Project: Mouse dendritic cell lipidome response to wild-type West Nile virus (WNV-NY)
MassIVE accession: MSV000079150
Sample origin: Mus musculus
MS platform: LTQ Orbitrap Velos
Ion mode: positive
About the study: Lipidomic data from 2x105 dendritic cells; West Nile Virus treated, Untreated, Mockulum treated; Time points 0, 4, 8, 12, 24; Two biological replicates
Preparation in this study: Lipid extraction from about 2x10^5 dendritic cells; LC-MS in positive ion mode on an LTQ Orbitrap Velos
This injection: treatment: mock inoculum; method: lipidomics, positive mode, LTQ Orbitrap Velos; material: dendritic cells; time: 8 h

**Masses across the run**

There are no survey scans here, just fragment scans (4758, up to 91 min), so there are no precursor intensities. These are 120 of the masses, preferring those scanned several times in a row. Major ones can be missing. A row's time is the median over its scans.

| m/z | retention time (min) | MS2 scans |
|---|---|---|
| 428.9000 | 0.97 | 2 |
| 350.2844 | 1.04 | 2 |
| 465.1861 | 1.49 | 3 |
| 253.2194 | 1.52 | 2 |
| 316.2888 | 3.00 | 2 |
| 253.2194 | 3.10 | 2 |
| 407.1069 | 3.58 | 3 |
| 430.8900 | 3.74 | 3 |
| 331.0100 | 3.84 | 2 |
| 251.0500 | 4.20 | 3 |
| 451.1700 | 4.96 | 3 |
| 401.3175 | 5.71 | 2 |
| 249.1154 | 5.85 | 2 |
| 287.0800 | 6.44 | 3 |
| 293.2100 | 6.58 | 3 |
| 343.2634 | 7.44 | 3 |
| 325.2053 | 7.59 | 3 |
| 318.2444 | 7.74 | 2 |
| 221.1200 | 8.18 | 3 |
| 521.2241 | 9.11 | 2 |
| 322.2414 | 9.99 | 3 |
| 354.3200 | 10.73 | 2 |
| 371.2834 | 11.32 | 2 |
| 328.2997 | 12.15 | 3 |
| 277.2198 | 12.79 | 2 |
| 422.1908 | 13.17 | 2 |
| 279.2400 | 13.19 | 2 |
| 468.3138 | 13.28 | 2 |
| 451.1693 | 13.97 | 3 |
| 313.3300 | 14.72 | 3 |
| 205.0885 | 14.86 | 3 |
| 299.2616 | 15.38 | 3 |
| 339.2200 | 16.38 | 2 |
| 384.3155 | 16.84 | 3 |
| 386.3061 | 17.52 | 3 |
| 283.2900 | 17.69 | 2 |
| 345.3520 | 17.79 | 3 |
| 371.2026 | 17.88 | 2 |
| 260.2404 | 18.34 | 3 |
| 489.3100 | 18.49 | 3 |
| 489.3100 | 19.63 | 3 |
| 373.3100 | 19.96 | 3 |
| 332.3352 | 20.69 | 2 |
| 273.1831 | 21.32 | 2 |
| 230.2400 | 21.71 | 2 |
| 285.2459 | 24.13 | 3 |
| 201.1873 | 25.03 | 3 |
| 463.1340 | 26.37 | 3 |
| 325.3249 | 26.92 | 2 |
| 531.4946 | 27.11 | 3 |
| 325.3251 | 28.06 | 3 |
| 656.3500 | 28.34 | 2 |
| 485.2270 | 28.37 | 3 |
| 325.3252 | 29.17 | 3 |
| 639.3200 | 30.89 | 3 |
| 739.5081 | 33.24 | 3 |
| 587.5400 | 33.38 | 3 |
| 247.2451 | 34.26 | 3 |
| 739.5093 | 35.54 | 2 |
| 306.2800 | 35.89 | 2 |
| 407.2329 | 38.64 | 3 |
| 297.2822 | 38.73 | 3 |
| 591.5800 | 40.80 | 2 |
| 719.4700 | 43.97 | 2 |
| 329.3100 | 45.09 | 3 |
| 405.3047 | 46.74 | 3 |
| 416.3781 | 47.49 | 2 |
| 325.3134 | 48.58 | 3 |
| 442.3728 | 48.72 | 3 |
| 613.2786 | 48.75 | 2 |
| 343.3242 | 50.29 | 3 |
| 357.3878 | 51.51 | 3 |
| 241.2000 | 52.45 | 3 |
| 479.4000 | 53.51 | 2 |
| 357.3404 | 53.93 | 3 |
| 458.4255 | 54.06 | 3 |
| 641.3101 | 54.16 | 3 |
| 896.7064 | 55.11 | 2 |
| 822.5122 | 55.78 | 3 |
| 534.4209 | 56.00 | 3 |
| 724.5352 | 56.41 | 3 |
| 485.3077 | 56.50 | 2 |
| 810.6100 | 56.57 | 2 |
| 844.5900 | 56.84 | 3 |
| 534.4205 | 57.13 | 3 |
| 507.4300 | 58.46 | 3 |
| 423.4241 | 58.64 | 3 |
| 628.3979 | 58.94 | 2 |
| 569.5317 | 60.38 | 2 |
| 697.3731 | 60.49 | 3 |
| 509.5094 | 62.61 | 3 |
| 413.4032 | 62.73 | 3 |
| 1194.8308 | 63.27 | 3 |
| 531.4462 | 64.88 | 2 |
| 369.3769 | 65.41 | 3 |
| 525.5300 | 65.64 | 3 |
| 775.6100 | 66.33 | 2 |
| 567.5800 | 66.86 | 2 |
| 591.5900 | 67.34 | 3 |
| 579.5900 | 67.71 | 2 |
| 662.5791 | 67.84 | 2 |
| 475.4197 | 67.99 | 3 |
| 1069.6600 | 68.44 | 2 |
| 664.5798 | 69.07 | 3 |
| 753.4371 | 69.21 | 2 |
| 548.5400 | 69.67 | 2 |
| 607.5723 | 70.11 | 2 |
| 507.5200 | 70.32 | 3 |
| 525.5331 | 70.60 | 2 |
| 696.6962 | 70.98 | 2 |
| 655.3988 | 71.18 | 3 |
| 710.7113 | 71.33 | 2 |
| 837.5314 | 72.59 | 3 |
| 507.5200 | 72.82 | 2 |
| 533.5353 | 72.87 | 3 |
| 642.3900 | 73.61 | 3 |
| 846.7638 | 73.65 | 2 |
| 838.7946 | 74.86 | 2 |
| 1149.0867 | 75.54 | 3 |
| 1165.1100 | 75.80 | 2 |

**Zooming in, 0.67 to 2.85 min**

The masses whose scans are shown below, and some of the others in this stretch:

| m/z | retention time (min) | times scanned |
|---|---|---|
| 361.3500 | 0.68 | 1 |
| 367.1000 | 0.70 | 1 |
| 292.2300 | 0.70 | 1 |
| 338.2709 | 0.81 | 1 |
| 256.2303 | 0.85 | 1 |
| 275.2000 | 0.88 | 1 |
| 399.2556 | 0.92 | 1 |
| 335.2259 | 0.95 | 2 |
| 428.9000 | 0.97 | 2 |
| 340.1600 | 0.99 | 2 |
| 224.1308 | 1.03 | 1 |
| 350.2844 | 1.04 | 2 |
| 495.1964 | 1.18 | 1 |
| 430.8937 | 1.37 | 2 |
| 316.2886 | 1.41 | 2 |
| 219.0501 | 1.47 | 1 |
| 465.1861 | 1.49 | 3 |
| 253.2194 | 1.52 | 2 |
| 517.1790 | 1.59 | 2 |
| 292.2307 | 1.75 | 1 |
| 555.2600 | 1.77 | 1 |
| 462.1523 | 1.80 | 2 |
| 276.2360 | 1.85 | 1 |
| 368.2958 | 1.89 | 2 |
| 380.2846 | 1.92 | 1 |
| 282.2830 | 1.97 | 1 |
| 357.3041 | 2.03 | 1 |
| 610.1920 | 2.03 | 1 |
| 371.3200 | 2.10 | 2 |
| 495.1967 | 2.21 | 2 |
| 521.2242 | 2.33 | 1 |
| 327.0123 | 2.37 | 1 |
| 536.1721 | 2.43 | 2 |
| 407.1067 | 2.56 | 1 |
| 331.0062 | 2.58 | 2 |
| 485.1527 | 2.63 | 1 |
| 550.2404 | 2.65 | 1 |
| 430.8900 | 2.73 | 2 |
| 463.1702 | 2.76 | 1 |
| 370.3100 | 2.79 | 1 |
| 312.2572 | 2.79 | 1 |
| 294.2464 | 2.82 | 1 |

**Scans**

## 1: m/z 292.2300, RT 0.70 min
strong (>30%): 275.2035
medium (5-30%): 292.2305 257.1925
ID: The ion is C18H30NO2+. Confidence 1.00.
Candidates for C18H26O2 [M+NH4]+, with the chance of each:
- Nandrolone, CC12CCC3C4CCC(=O)C=C4CCC3C1CCC2O: 0.10
- (5alpha)-Estrane-3,17-dione, CC12CCC3C4CCC(=O)CC4CCC3C1CCC2=O: 0.03
- none of these: 0.87
Peak formulas, by exact mass:
- m/z 292.2305 precursor
- m/z 275.2035 C18H27O2+ loss of NH3
- m/z 257.1925 C18H25O+ loss of H2O + NH3

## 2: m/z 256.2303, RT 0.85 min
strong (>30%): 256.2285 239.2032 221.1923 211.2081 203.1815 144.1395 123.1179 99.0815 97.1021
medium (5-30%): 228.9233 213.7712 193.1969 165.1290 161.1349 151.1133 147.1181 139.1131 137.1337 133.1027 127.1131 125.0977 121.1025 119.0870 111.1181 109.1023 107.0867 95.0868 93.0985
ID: The ion is C15H30NO2+. Confidence 0.98.
Peak formulas, by exact mass:
- m/z 256.2285 precursor
- m/z 239.2032 C15H27O2+ loss of NH3
- m/z 221.1923 C15H25O+ loss of H2O + NH3
- m/z 211.2081 C14H27O+ loss of CH3NO
- m/z 203.1815 C15H23+ loss of 2 H2O + NH3
- m/z 193.1969 C14H25+ loss of CH5NO2
- m/z 161.1349 C12H17+
- m/z 139.1131 C9H15O+
- m/z 137.1337 C10H17+
- m/z 133.1027 C10H13+
- m/z 127.1131 C8H15O+
- m/z 125.0977 C8H13O+
- m/z 123.1179 C9H15+
- m/z 121.1025 C9H13+
- m/z 119.0870 C9H11+
- m/z 111.1181 C8H15+
- m/z 109.1023 C8H13+
- m/z 107.0867 C8H11+
- m/z 99.0815 C6H11O+
- m/z 97.1021 C7H13+
- m/z 95.0868 C7H11+

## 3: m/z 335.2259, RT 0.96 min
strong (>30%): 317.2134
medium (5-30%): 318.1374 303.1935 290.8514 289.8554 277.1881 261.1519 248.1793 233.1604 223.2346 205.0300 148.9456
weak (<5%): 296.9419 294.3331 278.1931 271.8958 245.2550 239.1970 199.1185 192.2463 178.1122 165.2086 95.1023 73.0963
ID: Tentative composition C20H31O4+. Confidence 0.53.
Peak formulas, by exact mass:
- m/z 317.2134 C20H29O3+ loss of H2O
- m/z 261.1519 C16H21O3+ loss of C4H10O

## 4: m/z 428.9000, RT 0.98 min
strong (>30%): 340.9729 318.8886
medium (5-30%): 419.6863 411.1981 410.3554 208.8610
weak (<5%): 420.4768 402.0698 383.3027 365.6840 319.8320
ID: Reads as siloxane background ion. A better scan would help confirm this. Confidence 0.93.

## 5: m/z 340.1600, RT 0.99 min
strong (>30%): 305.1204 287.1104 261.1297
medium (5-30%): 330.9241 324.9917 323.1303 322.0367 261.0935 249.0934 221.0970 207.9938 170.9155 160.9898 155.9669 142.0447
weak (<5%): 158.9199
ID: Tentative composition C20H22NO4+. Confidence 0.51.
Peak formulas, by exact mass:
- m/z 323.1303 C20H19O4+ loss of NH3
- m/z 305.1204 C20H17O3+ loss of H2O + NH3
- m/z 287.1104 C20H15O2+ loss of 2 H2O + NH3
- m/z 261.1297 C19H17O+ loss of CH5NO3
- m/z 261.0935 C18H13O2+
- m/z 249.0934 C17H13O2+ loss of C3H9NO2
- m/z 221.0970 C16H13O+

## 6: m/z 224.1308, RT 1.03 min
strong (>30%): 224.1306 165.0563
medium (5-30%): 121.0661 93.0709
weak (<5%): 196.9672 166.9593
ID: The ion is C12H18NO3+. Confidence 1.00.
Peak formulas, by exact mass:
- m/z 224.1306 precursor
- m/z 165.0563 C9H9O3+ loss of C3H9N
- m/z 121.0661 C8H9O+
- m/z 93.0709 C7H9+

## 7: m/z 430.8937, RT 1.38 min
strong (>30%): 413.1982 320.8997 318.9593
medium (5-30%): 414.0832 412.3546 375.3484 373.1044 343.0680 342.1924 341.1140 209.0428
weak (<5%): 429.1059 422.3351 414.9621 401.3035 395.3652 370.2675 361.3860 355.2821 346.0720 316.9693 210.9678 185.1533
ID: Reads as inorganic or metal-containing ion. A better scan would help confirm this. Confidence 0.78.

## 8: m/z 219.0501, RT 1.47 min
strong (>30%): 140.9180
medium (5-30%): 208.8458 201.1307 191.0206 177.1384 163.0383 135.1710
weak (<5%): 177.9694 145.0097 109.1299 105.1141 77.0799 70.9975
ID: The ion is C12H11O2S+. A better scan would help confirm this. Much of the strong signal is not assigned to this ion.

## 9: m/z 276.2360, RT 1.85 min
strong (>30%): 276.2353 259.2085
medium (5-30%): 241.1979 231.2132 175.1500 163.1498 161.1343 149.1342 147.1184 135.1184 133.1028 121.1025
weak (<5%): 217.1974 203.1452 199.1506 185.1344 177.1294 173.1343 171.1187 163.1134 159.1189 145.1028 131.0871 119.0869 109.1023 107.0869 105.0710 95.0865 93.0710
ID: The ion is C18H30NO+. Confidence 0.98.
Peak formulas, by exact mass:
- m/z 276.2353 precursor
- m/z 259.2085 C18H27O+ loss of NH3
- m/z 241.1979 C18H25+ loss of H2O + NH3
- m/z 231.2132 C17H27+ loss of CH3NO
- m/z 217.1974 C16H25+ loss of C2H5NO
- m/z 199.1506 C15H19+
- m/z 177.1294 C12H17O+ loss of C6H13N
- m/z 175.1500 C13H19+
- m/z 173.1343 C13H17+
- m/z 163.1498 C12H19+
- m/z 163.1134 C11H15O+
- m/z 161.1343 C12H17+
- m/z 159.1189 C12H15+
- m/z 149.1342 C11H17+
- m/z 147.1184 C11H15+
- m/z 145.1028 C11H13+
- m/z 135.1184 C10H15+
- m/z 133.1028 C10H13+
- m/z 131.0871 C10H11+
- m/z 121.1025 C9H13+
- m/z 119.0869 C9H11+
- m/z 109.1023 C8H13+
- m/z 107.0869 C8H11+
- m/z 105.0710 C8H9+
- m/z 95.0865 C7H11+
- m/z 93.0710 C7H9+

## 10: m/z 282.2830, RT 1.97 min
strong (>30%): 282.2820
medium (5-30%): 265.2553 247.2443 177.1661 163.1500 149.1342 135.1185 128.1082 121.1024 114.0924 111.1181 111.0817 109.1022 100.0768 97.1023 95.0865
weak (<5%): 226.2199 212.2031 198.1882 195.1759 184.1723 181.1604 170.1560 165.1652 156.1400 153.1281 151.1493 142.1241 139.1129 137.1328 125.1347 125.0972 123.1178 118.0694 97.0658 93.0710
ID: Tentatively the lipid FA 18:1 amide (C18H35NO, [M+H]+). Confidence 0.53.
Peak formulas, by exact mass:
- m/z 282.2820 precursor
- m/z 265.2553 C18H33O+ loss of NH3
- m/z 247.2443 C18H31+ loss of H2O + NH3
- m/z 226.2199 C14H28NO+ loss of C4H8
- m/z 212.2031 C13H26NO+ loss of C5H10
- m/z 198.1882 C12H24NO+ loss of C6H12
- m/z 195.1759 C13H23O+ loss of C5H13N
- m/z 184.1723 C11H22NO+ loss of C7H14
- m/z 181.1604 C12H21O+
- m/z 170.1560 C10H20NO+
- m/z 165.1652 C12H21+
- m/z 156.1400 C9H18NO+
- m/z 153.1281 C10H17O+
- m/z 151.1493 C11H19+
- m/z 149.1342 C11H17+
- m/z 142.1241 C8H16NO+
- m/z 139.1129 C9H15O+
- m/z 137.1328 C10H17+
- m/z 135.1185 C10H15+
- m/z 128.1082 C7H14NO+
- m/z 125.1347 C9H17+
- m/z 125.0972 C8H13O+
- m/z 123.1178 C9H15+
- m/z 121.1024 C9H13+
- m/z 114.0924 C6H12NO+
- m/z 111.1181 C8H15+
- m/z 111.0817 C7H11O+
- m/z 109.1022 C8H13+
- m/z 100.0768 C5H10NO+
- m/z 97.1023 C7H13+
- m/z 97.0658 C6H9O+
- m/z 95.0865 C7H11+
- m/z 93.0710 C7H9+

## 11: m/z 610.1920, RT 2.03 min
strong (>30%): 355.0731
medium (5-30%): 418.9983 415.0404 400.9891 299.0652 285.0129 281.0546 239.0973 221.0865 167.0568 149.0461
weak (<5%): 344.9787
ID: Reads as siloxane background ion. Confidence 0.95.

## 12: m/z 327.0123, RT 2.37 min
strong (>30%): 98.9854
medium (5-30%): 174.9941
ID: Tentative composition C9H19Cl3O4P+.

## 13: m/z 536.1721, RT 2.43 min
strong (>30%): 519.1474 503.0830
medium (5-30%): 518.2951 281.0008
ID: Reads as siloxane background ion. A better scan would help confirm this. Confidence 0.93.

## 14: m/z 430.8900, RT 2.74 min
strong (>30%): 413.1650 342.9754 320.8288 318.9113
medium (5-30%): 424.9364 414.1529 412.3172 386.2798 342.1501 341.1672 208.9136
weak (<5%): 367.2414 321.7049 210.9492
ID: Reads as inorganic or metal-containing ion. A better scan would help confirm this. Confidence 0.78.

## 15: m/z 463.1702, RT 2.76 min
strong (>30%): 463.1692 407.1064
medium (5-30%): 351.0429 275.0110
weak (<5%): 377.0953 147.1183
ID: Precursor loses C4H8 to 407.1064. Ranked ion formulas (unconfirmed): C17H27N4O11+, score 0.14.

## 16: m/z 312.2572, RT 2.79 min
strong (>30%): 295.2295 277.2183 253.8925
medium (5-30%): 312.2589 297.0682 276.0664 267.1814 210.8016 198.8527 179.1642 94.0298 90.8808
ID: Tentative composition C18H34NO3+.

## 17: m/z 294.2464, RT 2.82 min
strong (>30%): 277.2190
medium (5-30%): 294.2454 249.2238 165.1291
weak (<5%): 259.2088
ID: Tentative composition C18H32NO2+. Confidence 0.80.
Peak formulas, by exact mass:
- m/z 294.2454 precursor
- m/z 277.2190 C18H29O2+ loss of NH3
- m/z 259.2088 C18H27O+ loss of H2O + NH3
- m/z 249.2238 C17H29O+ loss of CH3NO
- m/z 165.1291 C11H17O+

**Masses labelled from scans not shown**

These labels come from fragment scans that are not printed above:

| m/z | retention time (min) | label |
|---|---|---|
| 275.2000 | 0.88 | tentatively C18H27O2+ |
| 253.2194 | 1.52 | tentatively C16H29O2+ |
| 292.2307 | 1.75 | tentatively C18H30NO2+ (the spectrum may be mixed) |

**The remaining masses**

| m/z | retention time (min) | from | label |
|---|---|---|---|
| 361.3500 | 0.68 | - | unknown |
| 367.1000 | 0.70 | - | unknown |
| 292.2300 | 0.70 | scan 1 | C18H30NO2+ |
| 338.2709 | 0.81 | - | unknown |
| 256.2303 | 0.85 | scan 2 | C15H30NO2+ |
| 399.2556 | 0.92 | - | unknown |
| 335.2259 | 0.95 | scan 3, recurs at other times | tentatively C20H31O4+ (perhaps background, or a peak's tail) |
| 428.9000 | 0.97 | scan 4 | probably a siloxane background ion |
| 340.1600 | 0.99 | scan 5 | tentatively C20H22NO4+ |
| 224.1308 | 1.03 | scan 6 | C12H18NO3+ |
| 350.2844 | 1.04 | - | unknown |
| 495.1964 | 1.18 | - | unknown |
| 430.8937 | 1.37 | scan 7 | probably an inorganic or metal-containing ion |
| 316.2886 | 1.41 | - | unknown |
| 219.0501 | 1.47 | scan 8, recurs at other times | probably C12H11O2S+ (the spectrum may be mixed) (perhaps background, or a peak's tail) |
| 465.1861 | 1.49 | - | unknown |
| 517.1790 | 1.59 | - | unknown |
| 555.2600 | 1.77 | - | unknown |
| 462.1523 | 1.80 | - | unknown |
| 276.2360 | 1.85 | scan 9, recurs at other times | C18H30NO+ (perhaps background, or a peak's tail) |
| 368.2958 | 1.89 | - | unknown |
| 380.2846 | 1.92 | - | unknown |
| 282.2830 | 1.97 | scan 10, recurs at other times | tentatively FA 18:1 amide, C18H35NO [M+H]+, usually a lab contaminant (perhaps background, or a peak's tail) |
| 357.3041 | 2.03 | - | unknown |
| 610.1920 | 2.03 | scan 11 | probably a siloxane background ion |
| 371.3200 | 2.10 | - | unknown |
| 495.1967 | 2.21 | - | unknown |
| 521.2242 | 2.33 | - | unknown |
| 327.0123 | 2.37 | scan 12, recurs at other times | tentatively C9H19Cl3O4P+ (perhaps background, or a peak's tail) |
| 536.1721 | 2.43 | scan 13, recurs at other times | probably a siloxane background ion (perhaps background, or a peak's tail) |
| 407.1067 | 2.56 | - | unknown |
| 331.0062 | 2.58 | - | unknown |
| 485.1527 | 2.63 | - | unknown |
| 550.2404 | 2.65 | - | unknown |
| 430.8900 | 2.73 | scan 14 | probably an inorganic or metal-containing ion |
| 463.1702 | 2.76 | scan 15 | unknown |
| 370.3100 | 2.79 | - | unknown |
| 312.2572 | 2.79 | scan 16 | tentatively C18H34NO3+ |
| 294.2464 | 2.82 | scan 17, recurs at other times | tentatively C18H32NO2+ (perhaps background, or a peak's tail) |